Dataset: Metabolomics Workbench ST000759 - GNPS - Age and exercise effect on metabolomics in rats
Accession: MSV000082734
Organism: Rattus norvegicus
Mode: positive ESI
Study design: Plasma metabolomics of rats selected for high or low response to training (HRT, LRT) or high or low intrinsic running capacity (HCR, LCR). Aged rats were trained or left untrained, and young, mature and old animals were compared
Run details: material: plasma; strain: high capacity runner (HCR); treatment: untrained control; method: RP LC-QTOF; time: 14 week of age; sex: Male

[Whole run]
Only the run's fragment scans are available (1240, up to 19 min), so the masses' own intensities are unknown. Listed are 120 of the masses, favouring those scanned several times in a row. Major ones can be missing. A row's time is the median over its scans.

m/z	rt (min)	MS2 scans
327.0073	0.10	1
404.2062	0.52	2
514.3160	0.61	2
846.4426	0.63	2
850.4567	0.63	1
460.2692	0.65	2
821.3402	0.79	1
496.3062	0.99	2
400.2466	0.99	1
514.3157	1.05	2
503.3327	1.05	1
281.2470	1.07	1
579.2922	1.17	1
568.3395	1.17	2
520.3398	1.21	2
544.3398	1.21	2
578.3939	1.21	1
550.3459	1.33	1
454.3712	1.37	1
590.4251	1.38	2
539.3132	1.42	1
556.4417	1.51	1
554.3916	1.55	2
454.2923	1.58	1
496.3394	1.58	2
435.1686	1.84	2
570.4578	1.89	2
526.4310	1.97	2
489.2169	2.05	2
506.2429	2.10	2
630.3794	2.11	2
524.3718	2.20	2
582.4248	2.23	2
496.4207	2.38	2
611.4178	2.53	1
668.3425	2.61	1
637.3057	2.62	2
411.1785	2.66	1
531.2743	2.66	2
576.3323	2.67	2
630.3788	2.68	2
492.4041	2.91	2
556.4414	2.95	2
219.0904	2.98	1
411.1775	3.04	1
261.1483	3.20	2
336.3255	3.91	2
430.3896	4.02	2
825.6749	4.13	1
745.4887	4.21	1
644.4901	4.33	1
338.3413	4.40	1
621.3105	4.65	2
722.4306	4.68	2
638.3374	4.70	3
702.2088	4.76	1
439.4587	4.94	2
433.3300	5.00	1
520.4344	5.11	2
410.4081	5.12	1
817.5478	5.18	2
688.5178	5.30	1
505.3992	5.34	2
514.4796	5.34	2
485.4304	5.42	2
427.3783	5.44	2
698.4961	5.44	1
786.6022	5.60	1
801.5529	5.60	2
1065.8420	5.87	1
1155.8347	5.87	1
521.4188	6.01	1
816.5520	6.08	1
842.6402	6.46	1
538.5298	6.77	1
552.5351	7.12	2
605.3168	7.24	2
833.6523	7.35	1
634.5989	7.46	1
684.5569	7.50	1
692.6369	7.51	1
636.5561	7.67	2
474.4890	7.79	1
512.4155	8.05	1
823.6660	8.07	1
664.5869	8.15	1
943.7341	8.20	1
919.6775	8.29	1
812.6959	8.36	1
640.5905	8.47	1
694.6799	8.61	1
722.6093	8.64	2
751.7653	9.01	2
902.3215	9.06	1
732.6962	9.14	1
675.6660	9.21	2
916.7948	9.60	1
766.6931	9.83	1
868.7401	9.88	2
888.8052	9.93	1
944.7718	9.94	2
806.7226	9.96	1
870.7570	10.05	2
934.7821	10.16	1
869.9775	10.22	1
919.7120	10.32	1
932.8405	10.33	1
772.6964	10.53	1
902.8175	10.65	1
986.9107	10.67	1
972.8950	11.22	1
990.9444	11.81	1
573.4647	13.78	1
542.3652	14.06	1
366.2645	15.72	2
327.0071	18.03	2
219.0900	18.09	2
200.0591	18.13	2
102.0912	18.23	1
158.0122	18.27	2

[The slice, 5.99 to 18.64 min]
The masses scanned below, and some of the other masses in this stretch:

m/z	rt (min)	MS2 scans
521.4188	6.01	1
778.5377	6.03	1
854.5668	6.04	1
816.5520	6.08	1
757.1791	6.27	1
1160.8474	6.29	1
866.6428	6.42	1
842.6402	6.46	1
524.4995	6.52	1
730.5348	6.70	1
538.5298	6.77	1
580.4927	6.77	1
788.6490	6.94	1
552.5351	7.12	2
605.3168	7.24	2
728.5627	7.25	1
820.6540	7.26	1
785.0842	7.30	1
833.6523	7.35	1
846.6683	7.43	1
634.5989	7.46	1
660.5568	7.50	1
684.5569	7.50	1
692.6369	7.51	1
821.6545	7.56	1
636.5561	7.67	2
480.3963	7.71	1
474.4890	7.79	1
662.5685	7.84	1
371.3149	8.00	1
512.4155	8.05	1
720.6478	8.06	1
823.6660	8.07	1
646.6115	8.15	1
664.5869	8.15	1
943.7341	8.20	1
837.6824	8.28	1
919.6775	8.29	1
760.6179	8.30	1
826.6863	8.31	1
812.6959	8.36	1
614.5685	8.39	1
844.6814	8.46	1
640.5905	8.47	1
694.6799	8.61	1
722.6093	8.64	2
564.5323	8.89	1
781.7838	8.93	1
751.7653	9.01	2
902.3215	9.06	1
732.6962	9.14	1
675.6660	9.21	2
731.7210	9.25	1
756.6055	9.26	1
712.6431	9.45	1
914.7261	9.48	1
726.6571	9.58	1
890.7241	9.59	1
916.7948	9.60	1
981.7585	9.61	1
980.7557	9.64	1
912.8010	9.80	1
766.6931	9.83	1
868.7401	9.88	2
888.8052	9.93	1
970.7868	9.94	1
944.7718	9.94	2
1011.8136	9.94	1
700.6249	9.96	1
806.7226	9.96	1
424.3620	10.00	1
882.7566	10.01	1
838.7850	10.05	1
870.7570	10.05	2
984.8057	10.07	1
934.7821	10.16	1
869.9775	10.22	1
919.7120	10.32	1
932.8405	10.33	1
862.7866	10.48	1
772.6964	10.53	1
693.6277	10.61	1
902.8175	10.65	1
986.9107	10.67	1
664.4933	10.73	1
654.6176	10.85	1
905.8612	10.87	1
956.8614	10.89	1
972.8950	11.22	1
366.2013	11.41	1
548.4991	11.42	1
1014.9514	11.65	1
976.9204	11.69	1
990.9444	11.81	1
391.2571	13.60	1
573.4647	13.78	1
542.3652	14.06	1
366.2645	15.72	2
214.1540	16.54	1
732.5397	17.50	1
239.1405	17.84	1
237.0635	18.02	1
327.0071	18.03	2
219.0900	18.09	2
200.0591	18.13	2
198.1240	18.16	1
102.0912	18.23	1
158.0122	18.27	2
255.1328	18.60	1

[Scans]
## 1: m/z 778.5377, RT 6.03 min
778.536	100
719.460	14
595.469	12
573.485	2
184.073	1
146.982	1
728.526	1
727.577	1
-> Ion formula probably C42H78NNaO8P+.
Peaks: m/z 146.982 C2H5NaO4P+; m/z 719.460 C39H69NaO8P+ (C3H9N lost); m/z 728.526 C40H75NO8P+ (C2H3Na lost); m/z 778.536 C42H78NNaO8P+ (precursor)

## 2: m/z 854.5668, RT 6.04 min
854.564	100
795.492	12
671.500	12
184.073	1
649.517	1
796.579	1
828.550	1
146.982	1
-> Likely formula C48H82NO8P ([M+Na]+, ion C48H82NNaO8P+). Class: Glycerophospholipids.
Peaks: m/z 146.982 C2H5NaO4P+; m/z 795.492 C45H73NaO8P+ (C3H9N lost); m/z 854.564 C48H82NNaO8P+ (precursor)

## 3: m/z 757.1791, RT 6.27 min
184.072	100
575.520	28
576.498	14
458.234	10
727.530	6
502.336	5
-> Candidate ion formulas, none certain: C32H37O21+ 0.09.

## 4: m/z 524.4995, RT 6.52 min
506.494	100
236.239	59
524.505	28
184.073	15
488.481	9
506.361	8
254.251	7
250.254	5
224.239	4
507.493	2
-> Likely formula C33H65NO3 ([M+H]+, ion C33H66NO3+).
Peaks: m/z 236.239 C16H30N+; m/z 250.254 C17H32N+; m/z 488.481 C33H62NO+ (2 H2O lost); m/z 506.494 C33H64NO2+ (H2O lost); m/z 524.505 C33H66NO3+ (precursor)

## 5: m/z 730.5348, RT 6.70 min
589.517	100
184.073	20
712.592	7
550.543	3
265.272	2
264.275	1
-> Composition C40H77NO8P+; not identified further.
Peaks: m/z 184.073 C5H15NO4P+; m/z 589.517 C38H69O4+

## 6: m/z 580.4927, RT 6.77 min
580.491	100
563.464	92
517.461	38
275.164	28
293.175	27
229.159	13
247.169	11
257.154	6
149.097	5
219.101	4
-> Likely formula C35H62O5 ([M+NH4]+, ion C35H66NO5+).
Peaks: m/z 149.097 C10H13O+; m/z 219.101 C13H15O3+; m/z 229.159 C16H21O+; m/z 247.169 C16H23O2+; m/z 257.154 C17H21O2+; m/z 275.164 C17H23O3+; m/z 293.175 C17H25O4+; m/z 517.461 C34H61O3+ (CH5NO2 lost); m/z 563.464 C35H63O5+ (NH3 lost); m/z 580.491 C35H66NO5+ (precursor)

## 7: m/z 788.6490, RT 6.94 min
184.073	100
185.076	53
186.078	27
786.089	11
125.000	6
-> ether phosphatidylcholine; PC O-37:1; C45H90NO7P; [M+H]+.
Peaks: m/z 125.000 C2H6O4P+; m/z 184.073 C5H15NO4P+

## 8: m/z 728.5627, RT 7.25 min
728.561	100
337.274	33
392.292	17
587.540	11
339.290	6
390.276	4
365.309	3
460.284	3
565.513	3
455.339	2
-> [M+H]+ of PE O-36:3, C41H78NO7P.
Peaks: m/z 337.274 C21H37O3+; m/z 339.290 C21H39O3+; m/z 390.276 C20H41NO4P+; m/z 460.284 C23H43NO6P+; m/z 587.540 C39H71O3+; m/z 728.561 C41H79NO7P+ (precursor)

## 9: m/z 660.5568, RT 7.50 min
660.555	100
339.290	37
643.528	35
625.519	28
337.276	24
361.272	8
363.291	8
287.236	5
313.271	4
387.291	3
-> Composition C41H74NO5+; not identified further. Class: Glycerolipids.
Peaks: m/z 287.236 C20H31O+; m/z 339.290 C21H39O3+; m/z 361.272 C23H37O3+; m/z 363.291 C23H39O3+; m/z 387.291 C25H39O3+; m/z 625.519 C41H69O4+ (H2O + NH3 lost); m/z 643.528 C41H71O5+ (NH3 lost); m/z 660.555 C41H74NO5+ (precursor)

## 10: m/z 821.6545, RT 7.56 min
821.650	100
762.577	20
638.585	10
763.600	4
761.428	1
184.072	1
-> [M+Na]+ of SM 41:2;O2, C46H91N2O6P.
Peaks: m/z 762.577 C43H82NNaO6P+ (C3H9N lost); m/z 763.600 C44H85NaO6P+ (C2H6N2 lost); m/z 821.650 C46H91N2NaO6P+ (precursor)

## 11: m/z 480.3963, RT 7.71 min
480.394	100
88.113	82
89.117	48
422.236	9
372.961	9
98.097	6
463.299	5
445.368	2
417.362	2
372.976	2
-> Small ions: 98.097 C6H12N+, 88.113 C5H14N+.

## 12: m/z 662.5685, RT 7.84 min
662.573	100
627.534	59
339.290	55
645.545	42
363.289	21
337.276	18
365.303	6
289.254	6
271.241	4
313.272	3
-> Composition C41H76NO5+; not identified further. Class: Glycerolipids.
Peaks: m/z 271.241 C20H31+; m/z 289.254 C20H33O+; m/z 313.272 C19H37O3+; m/z 339.290 C21H39O3+; m/z 363.289 C23H39O3+; m/z 365.303 C23H41O3+; m/z 627.534 C41H71O4+ (H2O + NH3 lost); m/z 645.545 C41H73O5+ (NH3 lost); m/z 662.573 C41H76NO5+ (precursor)

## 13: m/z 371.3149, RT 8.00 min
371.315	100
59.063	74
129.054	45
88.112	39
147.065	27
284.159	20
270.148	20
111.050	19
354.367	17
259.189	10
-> Ion formula probably C22H43O4+. The call may need more than this one scan.

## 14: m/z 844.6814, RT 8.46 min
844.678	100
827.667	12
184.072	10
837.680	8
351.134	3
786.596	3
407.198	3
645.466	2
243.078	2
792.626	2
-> Level 3: PC 40:1 | C48H94NO8P | [M+H]+.
Peaks: m/z 184.072 C5H15NO4P+; m/z 243.078 C11H16O4P+; m/z 351.134 C18H24O5P+; m/z 786.596 C44H85NO8P+ (C4H10 lost); m/z 792.626 C47H87NO6P+; m/z 844.678 C48H95NO8P+ (precursor)

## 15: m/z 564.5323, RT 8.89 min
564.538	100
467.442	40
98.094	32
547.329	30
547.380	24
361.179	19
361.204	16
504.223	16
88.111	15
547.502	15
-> Small ions: 88.111 C5H14N+.

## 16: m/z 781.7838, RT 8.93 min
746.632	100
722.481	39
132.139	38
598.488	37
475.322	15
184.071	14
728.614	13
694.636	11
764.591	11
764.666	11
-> Small ions: 132.139 C7H18NO+.

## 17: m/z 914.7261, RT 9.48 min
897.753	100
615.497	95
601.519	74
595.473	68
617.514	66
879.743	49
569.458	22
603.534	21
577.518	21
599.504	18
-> Lipid: TG 56:11 (C59H92O6, [M+NH4]+).
Peaks: m/z 569.458 C37H61O4+; m/z 577.518 C37H69O4+; m/z 595.473 C39H63O4+; m/z 599.504 C39H67O4+; m/z 601.519 C39H69O4+; m/z 603.534 C39H71O4+; m/z 615.497 C39H67O5+; m/z 617.514 C39H69O5+

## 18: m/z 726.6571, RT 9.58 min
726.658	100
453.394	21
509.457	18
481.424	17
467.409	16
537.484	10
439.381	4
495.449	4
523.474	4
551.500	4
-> Composition C44H88NO6+; not identified further. Class: Glycerolipids.
Peaks: m/z 439.381 C27H51O4+; m/z 453.394 C28H53O4+; m/z 467.409 C29H55O4+; m/z 481.424 C30H57O4+; m/z 509.457 C32H61O4+; m/z 523.474 C33H63O4+; m/z 537.484 C34H65O4+; m/z 726.658 C44H88NO6+ (precursor)

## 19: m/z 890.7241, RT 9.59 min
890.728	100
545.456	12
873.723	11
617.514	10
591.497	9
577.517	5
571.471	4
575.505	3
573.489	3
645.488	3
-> Composition C57H96NO6+; not identified further. Class: Glycerolipids.
Peaks: m/z 545.456 C35H61O4+; m/z 571.471 C37H63O4+; m/z 573.489 C37H65O4+; m/z 575.505 C37H67O4+; m/z 577.517 C37H69O4+; m/z 591.497 C37H67O5+; m/z 617.514 C39H69O5+; m/z 645.488 C43H65O4+; m/z 873.723 C57H95NO5+•; m/z 890.728 C57H96NO6+ (precursor)

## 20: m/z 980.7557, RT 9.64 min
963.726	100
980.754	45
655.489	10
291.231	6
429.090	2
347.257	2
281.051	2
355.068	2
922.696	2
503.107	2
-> Ion formula probably C58H103NNaO9+. Another ion of the same compound would help confirm this.
Peaks: m/z 963.726 C58H100NaO9+ (NH3 lost); m/z 980.754 C58H103NNaO9+ (precursor)

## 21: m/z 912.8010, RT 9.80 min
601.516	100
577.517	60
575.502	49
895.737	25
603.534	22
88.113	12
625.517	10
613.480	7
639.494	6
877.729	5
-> Composition C58H106NO6+; not identified further.
Peaks: m/z 575.502 C37H67O4+; m/z 577.517 C37H69O4+; m/z 601.516 C39H69O4+; m/z 603.534 C39H71O4+; m/z 613.480 C39H65O5+; m/z 625.517 C41H69O4+

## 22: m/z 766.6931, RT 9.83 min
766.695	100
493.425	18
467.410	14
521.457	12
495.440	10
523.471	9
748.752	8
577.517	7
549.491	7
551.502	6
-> Composition C47H92NO6+; not identified further. Class: Glycerolipids.
Peaks: m/z 467.410 C29H55O4+; m/z 493.425 C31H57O4+; m/z 495.440 C31H59O4+; m/z 521.457 C33H61O4+; m/z 523.471 C33H63O4+; m/z 549.491 C35H65O4+; m/z 551.502 C35H67O4+; m/z 577.517 C37H69O4+; m/z 766.695 C47H92NO6+ (precursor)

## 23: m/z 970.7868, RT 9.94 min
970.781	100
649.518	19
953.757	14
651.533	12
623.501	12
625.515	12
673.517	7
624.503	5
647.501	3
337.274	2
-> Composition C63H104NO6+; not identified further.
Peaks: m/z 337.274 C21H37O3+; m/z 623.501 C41H67O4+; m/z 625.515 C41H69O4+; m/z 647.501 C43H67O4+; m/z 649.518 C43H69O4+; m/z 651.533 C43H71O4+; m/z 673.517 C45H69O4+; m/z 953.757 C63H101O6+ (NH3 lost); m/z 970.781 C63H104NO6+ (precursor)

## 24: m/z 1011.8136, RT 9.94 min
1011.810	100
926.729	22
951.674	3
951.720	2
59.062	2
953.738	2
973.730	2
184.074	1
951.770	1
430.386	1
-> Composition C65H107N2O6+; not identified further. Another ion of the same compound would help confirm this.
Peaks: m/z 926.729 C60H96NO6+ (C5H11N lost); m/z 953.738 C61H97N2O6+ (C4H10 lost); m/z 1011.810 C65H107N2O6+ (precursor)

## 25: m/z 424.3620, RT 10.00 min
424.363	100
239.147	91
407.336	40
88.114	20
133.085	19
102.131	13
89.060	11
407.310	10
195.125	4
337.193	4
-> Losses from the precursor: NH3 to 407.336. Small ions: 89.060 C4H9O2+.

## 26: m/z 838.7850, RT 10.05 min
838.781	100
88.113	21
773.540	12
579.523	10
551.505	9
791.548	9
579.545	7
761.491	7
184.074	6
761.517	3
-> Level 4: C52H104NO6+.
Peaks: m/z 88.113 C5H14N+; m/z 551.505 C35H67O4+; m/z 838.781 C52H104NO6+ (precursor)

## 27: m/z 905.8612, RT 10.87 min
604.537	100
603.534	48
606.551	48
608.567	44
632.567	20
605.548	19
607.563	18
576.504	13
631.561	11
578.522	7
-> Ion formula probably C57H113N2O5+. Another ion of the same compound would help confirm this.

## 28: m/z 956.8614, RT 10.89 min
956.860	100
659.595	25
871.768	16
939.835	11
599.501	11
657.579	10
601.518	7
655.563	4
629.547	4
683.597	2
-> Composition C61H114NO6+; not identified further. Class: Glycerolipids.
Peaks: m/z 599.501 C39H67O4+; m/z 601.518 C39H69O4+; m/z 629.547 C41H73O4+; m/z 655.563 C43H75O4+; m/z 657.579 C43H77O4+; m/z 659.595 C43H79O4+; m/z 683.597 C45H79O4+; m/z 871.768 C55H101NO6+•; m/z 939.835 C61H111O6+ (NH3 lost); m/z 956.860 C61H114NO6+ (precursor)

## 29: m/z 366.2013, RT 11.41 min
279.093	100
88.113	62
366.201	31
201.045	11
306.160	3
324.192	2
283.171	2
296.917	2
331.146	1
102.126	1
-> Small ions: 88.113 C5H14N+. Candidate ion formulas, none certain: C22H28N3S+ 0.16.

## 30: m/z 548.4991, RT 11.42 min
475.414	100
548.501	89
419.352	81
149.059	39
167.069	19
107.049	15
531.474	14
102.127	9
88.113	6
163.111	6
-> [M+NH4]+ of C35H62O3; probably Irganox 1076, CCCCCCCCCCCCCCCCCCOC(=O)CCc1cc(C(C)(C)C)c(O)c(C(C)(C)C)c1 or a near isomer. Class: Fatty Acyls.
Structure candidates for C35H62O3 [M+NH4]+, most likely first: Irganox 1076, CCCCCCCCCCCCCCCCCCOC(=O)CCc1cc(C(C)(C)C)c(O)c(C(C)(C)C)c1 (0.38); octadecyl 3-(2,3-ditert-butyl-4-hydroxyphenyl)propanoate, CCCCCCCCCCCCCCCCCCOC(=O)CCc1ccc(O)c(C(C)(C)C)c1C(C)(C)C (0.03); none of these (0.59)
Peaks: m/z 107.049 C7H7O+; m/z 149.059 C9H9O2+; m/z 419.352 C27H47O3+; m/z 475.414 C31H55O3+ (C4H11N lost); m/z 531.474 C35H63O3+ (NH3 lost); m/z 548.501 C35H66NO3+ (precursor)

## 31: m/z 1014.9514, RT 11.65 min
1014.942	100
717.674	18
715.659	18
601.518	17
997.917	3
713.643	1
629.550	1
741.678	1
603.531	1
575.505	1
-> Ion formula probably C65H124NO6+.
Peaks: m/z 575.505 C37H67O4+; m/z 601.518 C39H69O4+; m/z 603.531 C39H71O4+; m/z 629.550 C41H73O4+; m/z 713.643 C47H85O4+; m/z 715.659 C47H87O4+; m/z 717.674 C47H89O4+; m/z 741.678 C49H89O4+; m/z 997.917 C65H121O6+ (NH3 lost); m/z 1014.942 C65H124NO6+ (precursor)

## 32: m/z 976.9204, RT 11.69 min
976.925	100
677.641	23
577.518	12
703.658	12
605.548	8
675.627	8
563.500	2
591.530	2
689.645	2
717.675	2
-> Likely formula C62H118O6 ([M+NH4]+, ion C62H122NO6+).
Peaks: m/z 563.500 C36H67O4+; m/z 577.518 C37H69O4+; m/z 605.548 C39H73O4+; m/z 675.627 C44H83O4+; m/z 677.641 C44H85O4+; m/z 689.645 C45H85O4+; m/z 703.658 C46H87O4+; m/z 717.675 C47H89O4+; m/z 976.925 C62H122NO6+ (precursor)

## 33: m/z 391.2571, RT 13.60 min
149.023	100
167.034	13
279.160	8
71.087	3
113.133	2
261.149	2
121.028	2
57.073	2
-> Candidate ion formulas, none certain: C22H35N2O4+ 0.14.

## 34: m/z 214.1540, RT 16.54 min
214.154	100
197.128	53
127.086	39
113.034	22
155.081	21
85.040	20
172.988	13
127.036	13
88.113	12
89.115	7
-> Ion formula probably C10H20N3O2+.
Peaks: m/z 85.040 C3H5N2O+; m/z 113.034 C4H5N2O2+; m/z 127.086 C6H11N2O+ (C4H9NO lost); m/z 155.081 C7H11N2O2+ (C3H9N lost); m/z 197.128 C10H17N2O2+ (NH3 lost); m/z 214.154 C10H20N3O2+ (precursor)

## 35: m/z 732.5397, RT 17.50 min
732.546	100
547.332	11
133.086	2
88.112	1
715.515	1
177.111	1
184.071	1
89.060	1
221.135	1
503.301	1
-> Losses from the precursor: NH3 to 715.515. Small ions: 89.060 C4H9O2+, 88.112 C5H14N+.

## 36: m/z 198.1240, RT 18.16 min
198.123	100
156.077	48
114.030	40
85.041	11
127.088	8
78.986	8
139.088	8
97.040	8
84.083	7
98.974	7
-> Likely formula C9H15N3O2 ([M+H]+, ion C9H16N3O2+).
Peaks: m/z 85.041 C3H5N2O+; m/z 97.040 C4H5N2O+; m/z 114.030 C3H4N3O2+ (C6H12 lost); m/z 139.088 C7H11N2O+ (C2H5NO lost); m/z 156.077 C6H10N3O2+ (C3H6 lost); m/z 198.123 C9H16N3O2+ (precursor)

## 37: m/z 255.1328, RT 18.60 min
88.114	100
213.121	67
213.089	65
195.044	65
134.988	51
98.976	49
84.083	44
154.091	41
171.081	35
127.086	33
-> Unassigned.

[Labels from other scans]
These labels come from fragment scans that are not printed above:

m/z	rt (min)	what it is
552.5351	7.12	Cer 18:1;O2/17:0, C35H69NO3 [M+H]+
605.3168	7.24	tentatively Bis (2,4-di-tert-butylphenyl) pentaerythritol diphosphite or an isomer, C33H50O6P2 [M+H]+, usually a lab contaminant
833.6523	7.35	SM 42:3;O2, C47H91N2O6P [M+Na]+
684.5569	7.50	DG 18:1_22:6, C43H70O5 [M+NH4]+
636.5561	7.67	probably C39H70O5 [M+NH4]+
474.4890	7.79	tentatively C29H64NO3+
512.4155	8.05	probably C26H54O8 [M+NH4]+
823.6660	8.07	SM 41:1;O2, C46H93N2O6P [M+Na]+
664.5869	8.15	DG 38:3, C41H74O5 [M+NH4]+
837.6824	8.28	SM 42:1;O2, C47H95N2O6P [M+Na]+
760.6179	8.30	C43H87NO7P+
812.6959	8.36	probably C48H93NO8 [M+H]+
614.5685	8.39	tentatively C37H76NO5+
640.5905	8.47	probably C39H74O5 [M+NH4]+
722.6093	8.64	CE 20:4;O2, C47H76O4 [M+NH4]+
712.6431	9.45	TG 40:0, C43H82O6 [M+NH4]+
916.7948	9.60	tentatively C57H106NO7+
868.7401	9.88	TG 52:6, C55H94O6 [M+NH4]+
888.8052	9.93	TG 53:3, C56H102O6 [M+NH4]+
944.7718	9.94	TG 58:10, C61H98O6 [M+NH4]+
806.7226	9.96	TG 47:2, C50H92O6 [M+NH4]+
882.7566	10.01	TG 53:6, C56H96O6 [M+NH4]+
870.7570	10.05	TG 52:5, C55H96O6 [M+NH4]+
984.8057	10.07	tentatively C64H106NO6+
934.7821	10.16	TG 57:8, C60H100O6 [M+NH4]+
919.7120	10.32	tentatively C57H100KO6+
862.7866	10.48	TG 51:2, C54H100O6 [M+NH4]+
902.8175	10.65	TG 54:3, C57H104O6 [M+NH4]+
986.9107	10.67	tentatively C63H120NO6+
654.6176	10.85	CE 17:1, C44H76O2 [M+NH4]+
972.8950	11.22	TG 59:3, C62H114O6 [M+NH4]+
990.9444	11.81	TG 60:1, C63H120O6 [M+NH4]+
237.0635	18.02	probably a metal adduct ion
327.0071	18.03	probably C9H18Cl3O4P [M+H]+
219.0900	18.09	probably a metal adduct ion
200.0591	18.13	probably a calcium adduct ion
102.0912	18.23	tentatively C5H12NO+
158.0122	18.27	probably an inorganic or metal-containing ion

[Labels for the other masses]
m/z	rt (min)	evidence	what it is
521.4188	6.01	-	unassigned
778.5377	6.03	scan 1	tentatively C42H78NNaO8P+
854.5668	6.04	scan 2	probably C48H82NO8P [M+Na]+
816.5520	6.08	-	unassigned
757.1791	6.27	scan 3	unassigned
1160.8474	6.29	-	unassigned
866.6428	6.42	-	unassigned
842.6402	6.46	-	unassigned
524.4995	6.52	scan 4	probably C33H65NO3 [M+H]+
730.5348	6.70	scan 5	C40H77NO8P+
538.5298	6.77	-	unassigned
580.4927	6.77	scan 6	probably C35H62O5 [M+NH4]+
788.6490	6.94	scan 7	PC O-37:1, C45H90NO7P [M+H]+
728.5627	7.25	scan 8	PE O-36:3, C41H78NO7P [M+H]+
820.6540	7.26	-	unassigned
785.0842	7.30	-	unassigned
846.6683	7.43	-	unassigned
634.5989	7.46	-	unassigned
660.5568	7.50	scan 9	C41H74NO5+
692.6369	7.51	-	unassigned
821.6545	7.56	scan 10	SM 41:2;O2, C46H91N2O6P [M+Na]+
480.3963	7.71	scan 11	unassigned
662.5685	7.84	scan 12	C41H76NO5+
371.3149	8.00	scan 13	tentatively C22H43O4+
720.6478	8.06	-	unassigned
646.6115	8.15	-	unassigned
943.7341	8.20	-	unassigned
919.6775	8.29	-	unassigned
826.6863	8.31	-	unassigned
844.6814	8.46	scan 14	PC 40:1, C48H94NO8P [M+H]+
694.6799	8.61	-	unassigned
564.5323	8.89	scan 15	unassigned
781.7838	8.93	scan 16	unassigned
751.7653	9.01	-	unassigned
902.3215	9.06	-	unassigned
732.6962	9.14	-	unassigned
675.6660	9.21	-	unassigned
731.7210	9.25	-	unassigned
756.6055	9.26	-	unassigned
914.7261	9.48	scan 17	TG 56:11, C59H92O6 [M+NH4]+
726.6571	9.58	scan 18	C44H88NO6+
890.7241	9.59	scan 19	C57H96NO6+
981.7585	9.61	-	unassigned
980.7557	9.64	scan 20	tentatively C58H103NNaO9+
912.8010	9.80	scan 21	C58H106NO6+
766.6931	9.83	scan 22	C47H92NO6+
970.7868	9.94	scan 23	C63H104NO6+
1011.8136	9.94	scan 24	probably C65H107N2O6+
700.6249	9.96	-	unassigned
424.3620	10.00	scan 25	unassigned
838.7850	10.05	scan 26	C52H104NO6+
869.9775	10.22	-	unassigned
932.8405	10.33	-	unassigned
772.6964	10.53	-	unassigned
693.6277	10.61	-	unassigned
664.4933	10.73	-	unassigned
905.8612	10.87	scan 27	tentatively C57H113N2O5+
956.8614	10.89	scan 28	C61H114NO6+
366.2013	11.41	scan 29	unassigned
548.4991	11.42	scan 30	likely Irganox 1076 or an isomer, C35H62O3 [M+NH4]+, usually a lab contaminant
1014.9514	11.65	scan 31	tentatively C65H124NO6+
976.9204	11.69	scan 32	probably C62H118O6 [M+NH4]+
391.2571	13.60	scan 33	unassigned
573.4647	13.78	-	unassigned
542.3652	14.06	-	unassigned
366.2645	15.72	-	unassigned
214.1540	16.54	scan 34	tentatively C10H20N3O2+
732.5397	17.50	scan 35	unassigned
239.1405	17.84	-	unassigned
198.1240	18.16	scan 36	probably C9H15N3O2 [M+H]+
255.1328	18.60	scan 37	unassigned